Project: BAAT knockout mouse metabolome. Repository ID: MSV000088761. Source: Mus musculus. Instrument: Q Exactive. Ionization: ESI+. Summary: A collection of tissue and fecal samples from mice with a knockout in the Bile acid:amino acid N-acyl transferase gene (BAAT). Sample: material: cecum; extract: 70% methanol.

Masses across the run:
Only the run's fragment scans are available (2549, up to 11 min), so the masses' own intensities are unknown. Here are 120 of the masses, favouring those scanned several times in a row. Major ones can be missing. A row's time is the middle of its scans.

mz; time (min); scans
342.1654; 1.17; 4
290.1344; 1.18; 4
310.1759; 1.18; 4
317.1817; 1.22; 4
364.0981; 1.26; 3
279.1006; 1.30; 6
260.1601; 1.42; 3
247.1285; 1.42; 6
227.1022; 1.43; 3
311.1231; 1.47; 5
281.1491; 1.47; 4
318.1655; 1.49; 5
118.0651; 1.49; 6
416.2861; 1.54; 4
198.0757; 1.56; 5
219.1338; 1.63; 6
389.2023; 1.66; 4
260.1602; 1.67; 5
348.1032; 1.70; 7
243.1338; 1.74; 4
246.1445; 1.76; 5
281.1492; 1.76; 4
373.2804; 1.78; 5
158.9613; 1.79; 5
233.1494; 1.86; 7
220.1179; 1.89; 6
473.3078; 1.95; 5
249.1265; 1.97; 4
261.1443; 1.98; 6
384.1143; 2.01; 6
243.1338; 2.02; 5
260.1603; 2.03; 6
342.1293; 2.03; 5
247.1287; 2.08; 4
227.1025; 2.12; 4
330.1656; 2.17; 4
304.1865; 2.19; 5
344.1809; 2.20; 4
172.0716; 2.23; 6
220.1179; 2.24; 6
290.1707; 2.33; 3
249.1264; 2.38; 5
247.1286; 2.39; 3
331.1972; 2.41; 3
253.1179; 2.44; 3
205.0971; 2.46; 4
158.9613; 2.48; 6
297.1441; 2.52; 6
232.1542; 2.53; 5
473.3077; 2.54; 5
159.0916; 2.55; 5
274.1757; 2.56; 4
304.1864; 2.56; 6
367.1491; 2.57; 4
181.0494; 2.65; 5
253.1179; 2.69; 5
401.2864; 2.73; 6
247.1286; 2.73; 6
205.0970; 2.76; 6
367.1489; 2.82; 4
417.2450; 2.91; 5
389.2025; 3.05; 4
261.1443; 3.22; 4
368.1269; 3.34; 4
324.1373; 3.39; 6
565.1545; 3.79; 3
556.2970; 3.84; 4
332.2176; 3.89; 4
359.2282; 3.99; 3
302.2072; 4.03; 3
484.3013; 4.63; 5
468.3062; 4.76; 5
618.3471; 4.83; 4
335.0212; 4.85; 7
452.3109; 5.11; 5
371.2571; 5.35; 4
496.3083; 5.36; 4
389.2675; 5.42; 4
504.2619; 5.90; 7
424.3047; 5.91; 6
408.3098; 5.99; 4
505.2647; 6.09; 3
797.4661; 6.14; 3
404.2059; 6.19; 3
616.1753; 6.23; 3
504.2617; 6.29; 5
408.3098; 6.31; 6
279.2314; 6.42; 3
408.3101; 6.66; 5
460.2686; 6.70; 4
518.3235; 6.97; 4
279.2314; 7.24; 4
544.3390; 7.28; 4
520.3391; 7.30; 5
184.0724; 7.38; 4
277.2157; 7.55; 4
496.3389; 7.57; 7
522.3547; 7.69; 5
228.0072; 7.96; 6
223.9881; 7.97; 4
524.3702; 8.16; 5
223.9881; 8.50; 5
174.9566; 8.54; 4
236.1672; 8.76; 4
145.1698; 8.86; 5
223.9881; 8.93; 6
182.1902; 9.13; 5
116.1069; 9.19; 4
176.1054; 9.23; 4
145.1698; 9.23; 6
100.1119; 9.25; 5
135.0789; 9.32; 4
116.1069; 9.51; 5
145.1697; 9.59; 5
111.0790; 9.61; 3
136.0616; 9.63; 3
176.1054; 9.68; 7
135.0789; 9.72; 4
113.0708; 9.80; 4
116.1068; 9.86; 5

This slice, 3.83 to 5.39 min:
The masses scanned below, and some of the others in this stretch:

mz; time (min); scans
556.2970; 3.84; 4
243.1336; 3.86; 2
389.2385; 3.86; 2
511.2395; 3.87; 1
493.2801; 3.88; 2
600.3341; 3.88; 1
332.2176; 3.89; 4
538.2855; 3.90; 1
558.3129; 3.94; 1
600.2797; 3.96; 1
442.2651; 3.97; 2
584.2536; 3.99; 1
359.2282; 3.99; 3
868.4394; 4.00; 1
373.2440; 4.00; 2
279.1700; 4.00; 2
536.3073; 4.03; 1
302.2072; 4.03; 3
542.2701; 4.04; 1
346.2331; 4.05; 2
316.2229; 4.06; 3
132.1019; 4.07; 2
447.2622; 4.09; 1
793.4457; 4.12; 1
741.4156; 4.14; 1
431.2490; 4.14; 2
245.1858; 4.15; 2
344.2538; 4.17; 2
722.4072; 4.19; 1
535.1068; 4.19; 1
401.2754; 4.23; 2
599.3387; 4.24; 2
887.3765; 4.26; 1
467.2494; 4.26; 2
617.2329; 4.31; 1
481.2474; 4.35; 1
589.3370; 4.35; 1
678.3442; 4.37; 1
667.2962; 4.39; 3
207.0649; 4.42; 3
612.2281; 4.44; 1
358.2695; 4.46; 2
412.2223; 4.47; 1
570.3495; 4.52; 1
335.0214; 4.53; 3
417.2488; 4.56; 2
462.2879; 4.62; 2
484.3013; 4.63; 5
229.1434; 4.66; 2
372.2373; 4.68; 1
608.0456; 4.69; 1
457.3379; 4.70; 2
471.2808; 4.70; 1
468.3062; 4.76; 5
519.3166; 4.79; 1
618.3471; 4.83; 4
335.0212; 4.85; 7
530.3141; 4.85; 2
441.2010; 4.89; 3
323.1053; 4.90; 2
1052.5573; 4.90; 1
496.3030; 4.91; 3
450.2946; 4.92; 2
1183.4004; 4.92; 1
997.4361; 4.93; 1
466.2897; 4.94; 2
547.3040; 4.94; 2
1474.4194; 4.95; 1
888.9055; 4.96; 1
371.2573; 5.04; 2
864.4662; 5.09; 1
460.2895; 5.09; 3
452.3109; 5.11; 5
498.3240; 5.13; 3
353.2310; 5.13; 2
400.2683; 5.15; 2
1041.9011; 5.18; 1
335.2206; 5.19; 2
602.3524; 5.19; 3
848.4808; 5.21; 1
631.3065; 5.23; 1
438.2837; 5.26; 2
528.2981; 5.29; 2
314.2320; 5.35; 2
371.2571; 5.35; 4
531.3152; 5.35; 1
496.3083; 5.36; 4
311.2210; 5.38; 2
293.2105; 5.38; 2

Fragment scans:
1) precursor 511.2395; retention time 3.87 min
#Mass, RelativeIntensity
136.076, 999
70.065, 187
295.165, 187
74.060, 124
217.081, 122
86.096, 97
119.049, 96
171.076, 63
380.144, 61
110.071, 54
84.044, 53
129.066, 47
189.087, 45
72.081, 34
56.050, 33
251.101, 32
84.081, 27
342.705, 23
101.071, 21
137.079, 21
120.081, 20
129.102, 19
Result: Ion C23H35N4O9+, likely [M+H]+ of C23H34N4O9; structure open. (p = 0.96). Class: Polypeptides.
Structure candidates for C23H34N4O9 [M+H]+, most likely first: CC(C)CC(NC(=O)C(Cc1ccc(O)cc1)NC(=O)C(CC(=O)O)NC(=O)C(N)C(C)O)C(=O)O (in silico) 0.06; CCC(C)C(NC(=O)C(Cc1ccc(O)cc1)NC(=O)C(CC(=O)O)NC(=O)C(N)C(C)O)C(=O)O (in silico) 0.06; other 0.88
Annotated peaks: 70.065 C4H8N+; 74.060 C3H8NO+; 84.044 C4H6NO+; 86.096 C5H12N+; 110.071 C5H8N3+; 119.049 C8H7O+; 129.066 C5H9N2O2+; 136.076 C8H10NO+; 171.076 C7H11N2O3+; 189.087 C7H13N2O4+; 217.081 C8H13N2O5+; 295.165 C15H23N2O4+; 380.144 C17H22N3O7+

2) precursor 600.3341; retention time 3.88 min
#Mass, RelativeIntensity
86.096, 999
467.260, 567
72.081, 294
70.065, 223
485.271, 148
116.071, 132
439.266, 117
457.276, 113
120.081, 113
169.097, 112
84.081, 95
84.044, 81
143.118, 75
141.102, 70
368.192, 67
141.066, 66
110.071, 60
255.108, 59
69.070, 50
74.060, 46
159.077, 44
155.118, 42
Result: Composition C26H46N7O9+; not identified further. Another ion of the same compound would help confirm this. (p = 0.90).
Annotated peaks: 69.070 C5H9+; 70.065 C4H8N+; 72.081 C4H10N+; 74.060 C3H8NO+; 84.044 C4H6NO+; 84.081 C5H10N+; 86.096 C5H12N+; 110.071 C5H8N3+; 116.071 C5H10NO2+; 120.081 C8H10N+; 141.066 C6H9N2O2+; 141.102 C7H13N2O+; 143.118 C7H15N2O+; 155.118 C8H15N2O+; 159.077 C6H11N2O3+; 169.097 C8H13N2O2+; 457.276 C20H37N6O6+; 467.260 C21H35N6O6+; 485.271 C21H37N6O7+

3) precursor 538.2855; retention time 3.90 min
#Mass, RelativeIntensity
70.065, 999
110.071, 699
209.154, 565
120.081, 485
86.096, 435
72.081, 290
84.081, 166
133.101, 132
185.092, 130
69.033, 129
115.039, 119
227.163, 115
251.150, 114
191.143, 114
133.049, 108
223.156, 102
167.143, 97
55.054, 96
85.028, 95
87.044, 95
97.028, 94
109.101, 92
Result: Composition C24H44NO12+; not identified further. (p = 0.92).
Annotated peaks: 55.054 C4H7+; 69.033 C4H5O+; 85.028 C4H5O2+; 87.044 C4H7O2+; 97.028 C5H5O2+; 109.101 C8H13+; 115.039 C5H7O3+; 133.049 C5H9O4+; 133.101 C10H13+; 167.143 C11H19O+; 191.143 C13H19O+; 209.154 C13H21O2+; 223.156 C13H21NO2+•; 227.163 C13H23O3+

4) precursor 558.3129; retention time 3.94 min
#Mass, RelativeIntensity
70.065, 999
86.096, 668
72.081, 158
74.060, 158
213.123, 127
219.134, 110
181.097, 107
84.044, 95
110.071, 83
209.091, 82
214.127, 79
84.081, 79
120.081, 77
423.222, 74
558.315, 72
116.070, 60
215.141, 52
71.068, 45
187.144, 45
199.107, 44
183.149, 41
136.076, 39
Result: Ion C25H44N5O9+, likely [M+H]+ of C25H43N5O9; structure open. (p = 0.97). Class: Polypeptides.
Structure candidates for C25H43N5O9 [M+H]+, most likely first: CCC(C)C(NC(=O)C1CCCN1C(=O)C(N)CCC(=O)O)C(=O)NC(C(=O)NC(C(=O)O)C(C)C)C(C)O (in silico) 0.11; other 0.89
Annotated peaks: 70.065 C4H8N+; 72.081 C4H10N+; 74.060 C3H8NO+; 84.044 C4H6NO+; 84.081 C5H10N+; 86.096 C5H12N+; 110.071 C5H8N3+; 116.070 C5H10NO2+; 120.081 C8H10N+; 181.097 C9H13N2O2+; 183.149 C10H19N2O+; 187.144 C9H19N2O2+; 199.107 C9H15N2O3+; 213.123 C10H17N2O3+; 219.134 C9H19N2O4+; 423.222 C20H31N4O6+; 558.315 precursor

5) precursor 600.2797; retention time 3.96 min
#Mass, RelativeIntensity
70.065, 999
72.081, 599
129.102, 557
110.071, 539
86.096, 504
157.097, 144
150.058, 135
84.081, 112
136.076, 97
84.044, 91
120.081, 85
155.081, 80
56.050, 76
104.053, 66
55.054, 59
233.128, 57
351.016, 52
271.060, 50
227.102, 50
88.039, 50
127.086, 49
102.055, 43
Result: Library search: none. No confident formula. Low-mass fragments fit 157.097 C7H13N2O2+, 155.081 C7H11N2O2+, 136.076 C8H10NO+, 129.102 C6H13N2O+, 120.081 C8H10N+, 110.071 C5H8N3+, 88.039 C3H6NO2+, 86.096 C5H12N+, 84.081 C5H10N+, 84.044 C4H6NO+, 72.081 C4H10N+, 70.065 C4H8N+, 56.050 C3H6N+, 55.054 C4H7+.

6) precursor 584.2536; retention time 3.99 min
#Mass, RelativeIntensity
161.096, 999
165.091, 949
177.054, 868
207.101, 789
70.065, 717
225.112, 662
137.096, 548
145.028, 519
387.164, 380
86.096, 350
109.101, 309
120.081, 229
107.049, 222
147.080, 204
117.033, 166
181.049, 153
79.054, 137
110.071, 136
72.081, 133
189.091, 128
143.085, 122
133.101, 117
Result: Composition C24H42NO15+; not identified further. (p = 0.99).
Annotated peaks: 79.054 C6H7+; 107.049 C7H7O+; 109.101 C8H13+; 117.033 C8H5O+; 133.101 C10H13+; 137.096 C9H13O+; 143.085 C11H11+; 145.028 C9H5O2+; 147.080 C10H11O+; 161.096 C11H13O+; 165.091 C10H13O2+; 177.054 C10H9O3+; 181.049 C9H9O4+; 189.091 C12H13O2+; 207.101 C12H15O3+; 225.112 C12H17O4+; 387.164 C18H27O9+

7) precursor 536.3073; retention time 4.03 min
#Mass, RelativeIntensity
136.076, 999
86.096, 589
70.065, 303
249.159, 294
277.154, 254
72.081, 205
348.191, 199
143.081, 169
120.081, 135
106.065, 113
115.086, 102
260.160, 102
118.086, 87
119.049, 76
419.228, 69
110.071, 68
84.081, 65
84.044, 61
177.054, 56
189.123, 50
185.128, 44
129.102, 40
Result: Ion C26H42N5O7+, likely [M+H]+ of C26H41N5O7; structure open. (p = 0.96).
Annotated peaks: 70.065 C4H8N+; 72.081 C4H10N+; 84.044 C4H6NO+; 84.081 C5H10N+; 86.096 C5H12N+; 106.065 C7H8N+; 110.071 C5H8N3+; 115.086 C5H11N2O+; 118.086 C5H12NO2+; 119.049 C8H7O+; 120.081 C8H10N+; 136.076 C8H10NO+; 143.081 C6H11N2O2+; 177.054 C10H9O3+; 185.128 C9H17N2O2+; 189.123 C8H17N2O3+; 249.159 C14H21N2O2+; 260.160 C11H22N3O4+; 277.154 C15H21N2O3+; 348.191 C18H26N3O4+; 419.228 C21H31N4O5+

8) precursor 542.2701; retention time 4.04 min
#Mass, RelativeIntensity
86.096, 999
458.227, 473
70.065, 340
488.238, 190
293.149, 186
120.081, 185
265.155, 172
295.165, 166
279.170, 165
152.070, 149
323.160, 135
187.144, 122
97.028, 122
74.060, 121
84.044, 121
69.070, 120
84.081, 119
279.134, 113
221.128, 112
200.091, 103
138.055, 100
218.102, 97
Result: Ion C25H40N3O10+, likely [M+H]+ of C25H39N3O10; structure open. (p = 0.91).
Structure candidates for C25H39N3O10 [M+H]+, most likely first: CCC(C)C(NC(=O)C(NCC(=O)C(O)C(O)C(O)CO)C(C)O)C(=O)NC(Cc1ccccc1)C(=O)O (in silico) 0.17; other 0.83
Annotated peaks: 69.070 C5H9+; 70.065 C4H8N+; 74.060 C3H8NO+; 84.044 C4H6NO+; 84.081 C5H10N+; 86.096 C5H12N+; 97.028 C5H5O2+; 120.081 C8H10N+; 138.055 C7H8NO2+; 152.070 C8H10NO2+; 187.144 C9H19N2O2+; 200.091 C9H14NO4+; 218.102 C9H16NO5+; 221.128 C12H17N2O2+; 265.155 C14H21N2O3+; 279.134 C14H19N2O4+; 279.170 C15H23N2O3+; 293.149 C15H21N2O4+; 295.165 C15H23N2O4+; 323.160 C16H23N2O5+; 458.227 C24H32N3O6+; 488.238 C25H34N3O7+

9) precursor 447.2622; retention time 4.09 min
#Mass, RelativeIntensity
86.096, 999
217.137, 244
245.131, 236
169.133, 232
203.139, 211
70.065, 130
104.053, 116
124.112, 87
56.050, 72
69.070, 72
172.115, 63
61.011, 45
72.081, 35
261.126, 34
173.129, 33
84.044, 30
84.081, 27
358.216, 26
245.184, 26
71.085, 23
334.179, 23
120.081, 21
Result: Ion C20H39N4O5S+, likely [M+H]+ of C20H38N4O5S; structure open. (p = 0.96).
Annotated peaks: 56.050 C3H6N+; 61.011 C2H5S+; 69.070 C5H9+; 70.065 C4H8N+; 86.096 C5H12N+; 104.053 C4H10NS+; 124.112 C8H14N+; 169.133 C9H17N2O+; 172.115 C9H18NS+; 203.139 C9H19N2O3+; 217.137 C10H21N2OS+

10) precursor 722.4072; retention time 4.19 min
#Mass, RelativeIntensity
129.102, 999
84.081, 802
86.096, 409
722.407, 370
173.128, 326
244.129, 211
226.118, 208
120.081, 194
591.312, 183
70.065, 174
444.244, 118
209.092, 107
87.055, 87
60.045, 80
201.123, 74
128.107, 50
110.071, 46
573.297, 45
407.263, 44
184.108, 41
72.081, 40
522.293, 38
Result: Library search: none. No confident formula. Low-mass fragments fit 173.128 C8H17N2O2+, 129.102 C6H13N2O+, 120.081 C8H10N+, 87.055 C3H7N2O+, 86.096 C5H12N+, 84.081 C5H10N+, 70.065 C4H8N+, 60.045 C2H6NO+.

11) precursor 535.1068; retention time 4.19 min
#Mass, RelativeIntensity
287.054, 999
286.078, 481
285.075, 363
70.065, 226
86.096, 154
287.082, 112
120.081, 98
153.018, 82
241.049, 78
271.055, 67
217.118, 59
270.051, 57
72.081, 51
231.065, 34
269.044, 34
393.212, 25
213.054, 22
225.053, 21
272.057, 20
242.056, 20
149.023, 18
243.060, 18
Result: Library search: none. No confident formula. Low-mass fragments fit 120.081 C8H10N+, 86.096 C5H12N+, 72.081 C4H10N+, 70.065 C4H8N+.

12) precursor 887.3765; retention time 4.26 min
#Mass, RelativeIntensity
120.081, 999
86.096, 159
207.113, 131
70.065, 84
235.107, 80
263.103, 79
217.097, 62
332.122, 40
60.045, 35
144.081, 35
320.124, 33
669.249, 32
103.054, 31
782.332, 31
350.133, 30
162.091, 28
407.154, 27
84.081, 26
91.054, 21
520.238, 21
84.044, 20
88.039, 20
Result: Ion C40H55N8O15+, likely [M+H]+ of C40H54N8O15; structure open. (p = 0.86).
Annotated peaks: 70.065 C4H8N+; 86.096 C5H12N+; 120.081 C8H10N+; 207.113 C11H15N2O2+; 217.097 C12H13N2O2+; 235.107 C12H15N2O3+; 263.103 C13H15N2O4+

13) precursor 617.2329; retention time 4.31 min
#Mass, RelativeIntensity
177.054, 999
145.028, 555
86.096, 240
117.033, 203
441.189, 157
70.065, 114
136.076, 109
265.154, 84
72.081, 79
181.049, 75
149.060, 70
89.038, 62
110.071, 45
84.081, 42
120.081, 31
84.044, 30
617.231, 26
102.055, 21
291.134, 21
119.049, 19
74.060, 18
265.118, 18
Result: Ion C30H37N2O12+, likely [M+H]+ of C30H36N2O12; structure open. (p = 0.93).
Structure candidates for C30H36N2O12 [M+H]+, most likely first: COc1cc(C=CC(=O)NCCCCNC(=O)C=Cc2ccc(OC3OC(C(=O)O)C(O)C(O)C3O)c(OC)c2)ccc1O (in silico) 0.15; other 0.85
Annotated peaks: 70.065 C4H8N+; 72.081 C4H10N+; 84.081 C5H10N+; 86.096 C5H12N+; 89.038 C7H5+; 117.033 C8H5O+; 136.076 C8H10NO+; 145.028 C9H5O2+; 149.060 C9H9O2+; 177.054 C10H9O3+; 181.049 C9H9O4+; 265.154 C14H21N2O3+; 441.189 C25H29O7+; 617.231 precursor

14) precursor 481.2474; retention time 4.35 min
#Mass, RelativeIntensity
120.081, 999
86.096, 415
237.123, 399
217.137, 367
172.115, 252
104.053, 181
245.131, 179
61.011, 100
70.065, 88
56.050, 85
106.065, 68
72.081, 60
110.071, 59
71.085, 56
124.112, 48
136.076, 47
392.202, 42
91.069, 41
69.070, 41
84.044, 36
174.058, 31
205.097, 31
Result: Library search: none. Formula candidates: C23H37N4O5S+ 0.33. Low-mass fragments fit 120.081 C8H10N+, 110.071 C5H8N3+, 106.065 C7H8N+, 86.096 C5H12N+, 72.081 C4H10N+, 71.085 C5H11+, 70.065 C4H8N+, 56.050 C3H6N+.

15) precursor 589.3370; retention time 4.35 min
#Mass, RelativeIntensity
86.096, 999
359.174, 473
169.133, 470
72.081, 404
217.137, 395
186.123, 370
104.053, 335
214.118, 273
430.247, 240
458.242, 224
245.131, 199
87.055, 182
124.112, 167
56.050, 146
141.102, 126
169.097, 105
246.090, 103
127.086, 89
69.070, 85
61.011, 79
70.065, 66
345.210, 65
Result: Ion C26H49N6O7S+, likely [M+H]+ of C26H48N6O7S; structure open. (p = 0.99).
Annotated peaks: 56.050 C3H6N+; 61.011 C2H5S+; 69.070 C5H9+; 70.065 C4H8N+; 72.081 C4H10N+; 86.096 C5H12N+; 87.055 C3H7N2O+; 104.053 C4H10NS+; 124.112 C8H14N+; 127.086 C6H11N2O+; 141.102 C7H13N2O+; 169.097 C8H13N2O2+; 169.133 C9H17N2O+; 186.123 C8H16N3O2+; 214.118 C9H16N3O3+; 217.137 C10H21N2OS+; 359.174 C15H27N4O4S+; 430.247 C19H36N5O4S+; 458.242 C20H36N5O5S+

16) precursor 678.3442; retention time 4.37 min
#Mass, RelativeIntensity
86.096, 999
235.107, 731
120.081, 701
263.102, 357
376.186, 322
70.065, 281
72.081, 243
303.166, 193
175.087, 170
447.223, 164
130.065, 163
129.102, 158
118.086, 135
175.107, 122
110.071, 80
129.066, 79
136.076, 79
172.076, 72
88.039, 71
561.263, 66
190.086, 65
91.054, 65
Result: Ion C31H48N7O10+, likely [M+H]+ of C31H47N7O10; structure open. (p = 0.90).
Structure candidates for C31H47N7O10 [M+H]+, most likely first: CC(C)CC(NC(=O)C(Cc1ccccc1)NC(=O)C(N)CC(=O)O)C(=O)NC(C)C(=O)NCC(=O)NCC(=O)NC(C(=O)O)C(C)C (in silico) 0.19; other 0.81
Annotated peaks: 70.065 C4H8N+; 72.081 C4H10N+; 86.096 C5H12N+; 88.039 C3H6NO2+; 91.054 C7H7+; 110.071 C5H8N3+; 118.086 C5H12NO2+; 120.081 C8H10N+; 129.066 C5H9N2O2+; 129.102 C6H13N2O+; 130.065 C9H8N+; 136.076 C8H10NO+; 172.076 C11H10NO+; 175.087 C10H11N2O+; 175.107 C7H15N2O3+; 190.086 C11H12NO2+; 235.107 C12H15N2O3+; 263.102 C13H15N2O4+; 303.166 C12H23N4O5+; 376.186 C19H26N3O5+

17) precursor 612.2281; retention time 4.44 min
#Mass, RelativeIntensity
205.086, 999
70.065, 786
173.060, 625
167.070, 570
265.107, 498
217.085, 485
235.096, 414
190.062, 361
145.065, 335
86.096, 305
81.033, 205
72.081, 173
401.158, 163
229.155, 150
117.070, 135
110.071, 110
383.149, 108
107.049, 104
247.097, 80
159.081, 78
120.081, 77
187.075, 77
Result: Composition C28H38NO14+; not identified further. (p = 1.00). Class: Lignan glycosides.
Annotated peaks: 81.033 C5H5O+; 107.049 C7H7O+; 117.070 C9H9+; 145.065 C10H9O+; 159.081 C11H11O+; 167.070 C9H11O3+; 173.060 C11H9O2+; 187.075 C12H11O2+; 190.062 C11H10O3+•; 205.086 C12H13O3+; 217.085 C13H13O3+; 235.096 C13H15O4+; 247.097 C14H15O4+; 265.107 C14H17O5+; 383.149 C22H23O6+; 401.158 C22H25O7+

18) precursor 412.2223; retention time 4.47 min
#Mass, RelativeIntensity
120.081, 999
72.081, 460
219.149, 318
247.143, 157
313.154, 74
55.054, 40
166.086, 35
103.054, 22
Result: Ion C23H30N3O4+, likely [M+H]+ of C23H29N3O4; structure open. (p = 1.00).
Annotated peaks: 72.081 C4H10N+; 120.081 C8H10N+; 219.149 C13H19N2O+; 247.143 C14H19N2O2+; 313.154 C18H21N2O3+

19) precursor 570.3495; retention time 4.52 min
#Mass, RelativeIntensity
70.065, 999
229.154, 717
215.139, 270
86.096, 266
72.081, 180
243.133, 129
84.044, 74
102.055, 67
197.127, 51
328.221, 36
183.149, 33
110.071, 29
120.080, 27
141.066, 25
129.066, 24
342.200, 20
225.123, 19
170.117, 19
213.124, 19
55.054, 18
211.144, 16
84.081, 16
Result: Ion C27H48N5O8+, likely [M+H]+ of C27H47N5O8; structure open. (p = 0.89).
Annotated peaks: 70.065 C4H8N+; 72.081 C4H10N+; 84.044 C4H6NO+; 86.096 C5H12N+; 102.055 C4H8NO2+; 215.139 C10H19N2O3+; 229.154 C11H21N2O3+; 243.133 C11H19N2O4+

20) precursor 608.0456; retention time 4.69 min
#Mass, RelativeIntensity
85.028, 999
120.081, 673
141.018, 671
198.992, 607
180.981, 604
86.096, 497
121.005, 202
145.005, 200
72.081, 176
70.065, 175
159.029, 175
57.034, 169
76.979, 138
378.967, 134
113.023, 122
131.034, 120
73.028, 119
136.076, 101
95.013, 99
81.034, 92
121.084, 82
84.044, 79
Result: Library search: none. No confident formula. Low-mass fragments fit 141.018 C6H5O4+, 120.081 C8H10N+, 113.023 C5H5O3+, 95.013 C5H3O2+, 86.096 C5H12N+, 85.028 C4H5O2+, 84.044 C4H6NO+, 81.034 C5H5O+, 73.028 C3H5O2+, 72.081 C4H10N+, 70.065 C4H8N+, 57.034 C3H5O+.

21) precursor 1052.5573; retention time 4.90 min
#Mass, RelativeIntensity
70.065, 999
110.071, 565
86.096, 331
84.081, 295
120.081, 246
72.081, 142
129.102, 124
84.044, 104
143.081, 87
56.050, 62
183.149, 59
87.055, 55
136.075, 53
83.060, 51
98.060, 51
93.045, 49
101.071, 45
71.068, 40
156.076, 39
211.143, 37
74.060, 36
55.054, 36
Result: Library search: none. No confident formula. Low-mass fragments fit 143.081 C6H11N2O2+, 136.075 C8H10NO+, 129.102 C6H13N2O+, 120.081 C8H10N+, 110.071 C5H8N3+, 98.060 C5H8NO+, 87.055 C3H7N2O+, 86.096 C5H12N+, 84.081 C5H10N+, 84.044 C4H6NO+, 83.060 C4H7N2+, 72.081 C4H10N+, 70.065 C4H8N+, 56.050 C3H6N+.

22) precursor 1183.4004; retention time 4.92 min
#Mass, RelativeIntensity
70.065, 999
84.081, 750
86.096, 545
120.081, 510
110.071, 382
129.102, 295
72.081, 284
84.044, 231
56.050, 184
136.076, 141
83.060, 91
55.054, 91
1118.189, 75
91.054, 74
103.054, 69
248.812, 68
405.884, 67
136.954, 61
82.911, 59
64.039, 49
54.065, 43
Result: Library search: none. No confident formula. Low-mass fragments fit 136.076 C8H10NO+, 129.102 C6H13N2O+, 120.081 C8H10N+, 110.071 C5H8N3+, 103.054 C8H7+, 91.054 C7H7+, 86.096 C5H12N+, 84.081 C5H10N+, 84.044 C4H6NO+, 83.060 C4H7N2+, 72.081 C4H10N+, 70.065 C4H8N+, 56.050 C3H6N+, 55.054 C4H7+.

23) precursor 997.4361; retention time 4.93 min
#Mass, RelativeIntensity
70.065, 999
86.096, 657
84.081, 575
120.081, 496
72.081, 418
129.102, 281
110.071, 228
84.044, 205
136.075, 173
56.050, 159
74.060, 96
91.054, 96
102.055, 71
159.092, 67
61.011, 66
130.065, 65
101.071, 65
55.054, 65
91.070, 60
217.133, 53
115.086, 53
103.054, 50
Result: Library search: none. No confident formula. Low-mass fragments fit 159.092 C10H11N2+, 136.075 C8H10NO+, 130.065 C9H8N+, 129.102 C6H13N2O+, 120.081 C8H10N+, 115.086 C5H11N2O+, 110.071 C5H8N3+, 103.054 C8H7+, 102.055 C4H8NO2+, 101.071 C4H9N2O+, 91.054 C7H7+, 86.096 C5H12N+, 84.081 C5H10N+, 84.044 C4H6NO+, 74.060 C3H8NO+, 72.081 C4H10N+, 70.065 C4H8N+, 56.050 C3H6N+, 55.054 C4H7+.

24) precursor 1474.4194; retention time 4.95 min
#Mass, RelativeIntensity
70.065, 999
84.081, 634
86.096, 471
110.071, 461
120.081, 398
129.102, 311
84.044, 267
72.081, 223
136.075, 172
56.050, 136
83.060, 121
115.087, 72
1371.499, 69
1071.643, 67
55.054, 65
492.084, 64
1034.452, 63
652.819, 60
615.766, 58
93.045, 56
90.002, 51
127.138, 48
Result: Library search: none. No confident formula. Low-mass fragments fit 136.075 C8H10NO+, 129.102 C6H13N2O+, 120.081 C8H10N+, 115.087 C5H11N2O+, 110.071 C5H8N3+, 93.045 C5H5N2+, 86.096 C5H12N+, 84.081 C5H10N+, 84.044 C4H6NO+, 83.060 C4H7N2+, 72.081 C4H10N+, 70.065 C4H8N+, 56.050 C3H6N+, 55.054 C4H7+.

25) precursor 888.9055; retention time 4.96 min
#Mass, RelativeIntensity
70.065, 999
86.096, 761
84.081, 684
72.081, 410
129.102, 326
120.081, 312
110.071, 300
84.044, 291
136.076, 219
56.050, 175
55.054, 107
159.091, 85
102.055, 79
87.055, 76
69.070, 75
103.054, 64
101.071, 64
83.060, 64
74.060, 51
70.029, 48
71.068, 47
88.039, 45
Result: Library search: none. No confident formula. Low-mass fragments fit 159.091 C10H11N2+, 136.076 C8H10NO+, 129.102 C6H13N2O+, 120.081 C8H10N+, 110.071 C5H8N3+, 103.054 C8H7+, 102.055 C4H8NO2+, 101.071 C4H9N2O+, 87.055 C3H7N2O+, 86.096 C5H12N+, 84.081 C5H10N+, 84.044 C4H6NO+, 83.060 C4H7N2+, 74.060 C3H8NO+, 72.081 C4H10N+, 70.065 C4H8N+, 69.070 C5H9+, 56.050 C3H6N+, 55.054 C4H7+.

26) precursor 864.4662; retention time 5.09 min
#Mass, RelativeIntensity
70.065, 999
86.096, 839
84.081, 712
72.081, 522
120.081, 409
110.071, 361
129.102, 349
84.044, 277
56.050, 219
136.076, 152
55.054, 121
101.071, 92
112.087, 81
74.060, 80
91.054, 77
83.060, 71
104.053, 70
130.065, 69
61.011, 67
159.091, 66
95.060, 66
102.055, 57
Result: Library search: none. No confident formula. Low-mass fragments fit 159.091 C10H11N2+, 136.076 C8H10NO+, 130.065 C9H8N+, 129.102 C6H13N2O+, 120.081 C8H10N+, 110.071 C5H8N3+, 102.055 C4H8NO2+, 101.071 C4H9N2O+, 95.060 C5H7N2+, 91.054 C7H7+, 86.096 C5H12N+, 84.081 C5H10N+, 84.044 C4H6NO+, 83.060 C4H7N2+, 74.060 C3H8NO+, 72.081 C4H10N+, 70.065 C4H8N+, 56.050 C3H6N+, 55.054 C4H7+.

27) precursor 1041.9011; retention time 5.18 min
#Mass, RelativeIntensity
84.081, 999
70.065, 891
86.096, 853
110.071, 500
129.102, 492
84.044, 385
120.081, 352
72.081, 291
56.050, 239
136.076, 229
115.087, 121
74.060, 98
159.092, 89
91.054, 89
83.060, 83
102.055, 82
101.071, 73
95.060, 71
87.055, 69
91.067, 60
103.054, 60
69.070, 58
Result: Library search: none. No confident formula. Low-mass fragments fit 136.076 C8H10NO+, 129.102 C6H13N2O+, 120.081 C8H10N+, 115.087 C5H11N2O+, 110.071 C5H8N3+, 103.054 C8H7+, 102.055 C4H8NO2+, 101.071 C4H9N2O+, 95.060 C5H7N2+, 91.054 C7H7+, 87.055 C3H7N2O+, 86.096 C5H12N+, 84.081 C5H10N+, 84.044 C4H6NO+, 83.060 C4H7N2+, 74.060 C3H8NO+, 72.081 C4H10N+, 70.065 C4H8N+, 69.070 C5H9+, 56.050 C3H6N+.

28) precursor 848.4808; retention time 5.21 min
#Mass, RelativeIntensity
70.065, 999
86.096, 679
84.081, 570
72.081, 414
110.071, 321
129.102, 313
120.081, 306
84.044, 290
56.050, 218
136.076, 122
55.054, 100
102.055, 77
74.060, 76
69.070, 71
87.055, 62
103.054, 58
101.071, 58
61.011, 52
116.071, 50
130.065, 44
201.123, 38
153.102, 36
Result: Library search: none. No confident formula. Low-mass fragments fit 136.076 C8H10NO+, 129.102 C6H13N2O+, 120.081 C8H10N+, 110.071 C5H8N3+, 103.054 C8H7+, 102.055 C4H8NO2+, 101.071 C4H9N2O+, 87.055 C3H7N2O+, 86.096 C5H12N+, 84.081 C5H10N+, 84.044 C4H6NO+, 74.060 C3H8NO+, 72.081 C4H10N+, 70.065 C4H8N+, 69.070 C5H9+, 56.050 C3H6N+, 55.054 C4H7+.

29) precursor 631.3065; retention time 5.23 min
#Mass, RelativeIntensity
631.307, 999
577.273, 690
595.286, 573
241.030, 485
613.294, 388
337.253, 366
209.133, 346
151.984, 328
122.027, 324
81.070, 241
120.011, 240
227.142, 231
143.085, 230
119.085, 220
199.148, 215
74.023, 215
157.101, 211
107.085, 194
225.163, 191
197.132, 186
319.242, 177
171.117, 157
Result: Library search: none. No confident formula. Neutral losses: 2 H2O to 595.286. Low-mass fragments fit 171.117 C13H15+, 157.101 C12H13+, 143.085 C11H11+, 119.085 C9H11+, 107.085 C8H11+, 81.070 C6H9+, 74.023 C2H4NO2+.

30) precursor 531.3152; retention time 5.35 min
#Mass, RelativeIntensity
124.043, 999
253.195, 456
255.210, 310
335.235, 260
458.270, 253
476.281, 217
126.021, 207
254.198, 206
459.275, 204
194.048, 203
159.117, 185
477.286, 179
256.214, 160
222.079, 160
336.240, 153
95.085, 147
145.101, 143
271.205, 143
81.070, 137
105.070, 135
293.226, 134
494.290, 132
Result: Ion C27H48NO7S+, likely [M+H]+ of C27H47NO7S; structure open. What was isolated is the M+1 isotope of that ion. (p = 0.72)

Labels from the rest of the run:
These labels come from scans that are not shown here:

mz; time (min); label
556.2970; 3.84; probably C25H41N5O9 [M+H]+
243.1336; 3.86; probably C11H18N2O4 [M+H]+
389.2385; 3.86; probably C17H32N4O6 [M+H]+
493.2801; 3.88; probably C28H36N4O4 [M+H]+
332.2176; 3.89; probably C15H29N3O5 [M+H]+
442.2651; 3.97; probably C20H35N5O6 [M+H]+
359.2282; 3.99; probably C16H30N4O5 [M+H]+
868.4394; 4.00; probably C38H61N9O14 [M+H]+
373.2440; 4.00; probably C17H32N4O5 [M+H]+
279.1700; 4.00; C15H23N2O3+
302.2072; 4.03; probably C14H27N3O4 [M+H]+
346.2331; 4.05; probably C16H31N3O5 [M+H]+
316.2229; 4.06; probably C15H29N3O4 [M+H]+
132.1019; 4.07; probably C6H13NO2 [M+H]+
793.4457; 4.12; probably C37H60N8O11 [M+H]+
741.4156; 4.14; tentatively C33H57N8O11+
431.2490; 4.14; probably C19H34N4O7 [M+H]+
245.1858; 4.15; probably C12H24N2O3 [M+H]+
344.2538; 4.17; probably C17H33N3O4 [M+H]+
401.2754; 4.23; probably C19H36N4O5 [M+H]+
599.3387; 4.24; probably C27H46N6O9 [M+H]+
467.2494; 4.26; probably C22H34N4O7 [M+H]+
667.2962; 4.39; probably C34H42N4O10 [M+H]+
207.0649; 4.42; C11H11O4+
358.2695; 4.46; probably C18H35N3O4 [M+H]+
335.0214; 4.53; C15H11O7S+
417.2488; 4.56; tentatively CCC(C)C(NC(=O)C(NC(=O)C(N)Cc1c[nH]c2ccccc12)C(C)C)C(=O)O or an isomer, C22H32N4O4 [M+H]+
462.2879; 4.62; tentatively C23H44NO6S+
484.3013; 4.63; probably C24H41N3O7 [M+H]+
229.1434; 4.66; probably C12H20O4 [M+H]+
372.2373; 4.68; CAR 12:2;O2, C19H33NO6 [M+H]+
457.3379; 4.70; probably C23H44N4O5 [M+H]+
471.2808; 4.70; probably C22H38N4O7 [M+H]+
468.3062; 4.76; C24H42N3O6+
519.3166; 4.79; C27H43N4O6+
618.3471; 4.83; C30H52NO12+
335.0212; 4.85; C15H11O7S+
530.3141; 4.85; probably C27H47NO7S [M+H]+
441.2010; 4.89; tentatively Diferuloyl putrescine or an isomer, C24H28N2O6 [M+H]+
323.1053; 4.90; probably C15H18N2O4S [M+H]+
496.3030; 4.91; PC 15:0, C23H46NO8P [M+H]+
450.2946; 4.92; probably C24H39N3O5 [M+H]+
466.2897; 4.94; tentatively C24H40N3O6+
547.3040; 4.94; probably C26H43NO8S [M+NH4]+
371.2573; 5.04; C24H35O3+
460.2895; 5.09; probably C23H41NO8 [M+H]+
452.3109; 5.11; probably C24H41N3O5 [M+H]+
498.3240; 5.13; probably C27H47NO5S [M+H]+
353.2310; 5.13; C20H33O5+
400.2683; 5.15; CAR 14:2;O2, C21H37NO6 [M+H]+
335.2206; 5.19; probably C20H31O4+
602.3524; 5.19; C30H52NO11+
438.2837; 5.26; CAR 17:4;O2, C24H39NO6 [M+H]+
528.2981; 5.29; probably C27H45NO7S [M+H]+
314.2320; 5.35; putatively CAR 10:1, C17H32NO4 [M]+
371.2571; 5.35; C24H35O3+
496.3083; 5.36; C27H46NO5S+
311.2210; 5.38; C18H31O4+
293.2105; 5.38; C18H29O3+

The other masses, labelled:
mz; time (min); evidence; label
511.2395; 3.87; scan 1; probably C23H34N4O9 [M+H]+
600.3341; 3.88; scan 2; probably C26H46N7O9+
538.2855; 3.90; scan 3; C24H44NO12+
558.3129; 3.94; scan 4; probably C25H43N5O9 [M+H]+
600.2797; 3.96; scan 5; unknown
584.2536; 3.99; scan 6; C24H42NO15+
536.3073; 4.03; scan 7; probably C26H41N5O7 [M+H]+
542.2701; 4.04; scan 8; probably C25H39N3O10 [M+H]+
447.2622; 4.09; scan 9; probably C20H38N4O5S [M+H]+
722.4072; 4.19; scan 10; unknown
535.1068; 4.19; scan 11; unknown
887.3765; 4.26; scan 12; probably C40H54N8O15 [M+H]+
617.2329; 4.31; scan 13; probably C30H36N2O12 [M+H]+
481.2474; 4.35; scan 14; unknown
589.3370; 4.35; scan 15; probably C26H48N6O7S [M+H]+
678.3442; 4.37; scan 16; probably C31H47N7O10 [M+H]+
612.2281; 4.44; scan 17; C28H38NO14+
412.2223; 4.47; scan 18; probably C23H29N3O4 [M+H]+
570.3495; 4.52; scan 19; probably C27H47N5O8 [M+H]+
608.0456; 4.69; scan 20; unknown
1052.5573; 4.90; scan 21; unknown
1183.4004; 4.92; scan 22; unknown
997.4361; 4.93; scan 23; unknown
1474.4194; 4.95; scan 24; unknown
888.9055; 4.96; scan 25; unknown
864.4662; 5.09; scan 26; unknown
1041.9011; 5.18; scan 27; unknown
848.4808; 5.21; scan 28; unknown
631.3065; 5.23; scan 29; unknown
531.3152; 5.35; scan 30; perhaps an isotope peak of C27H48NO7S+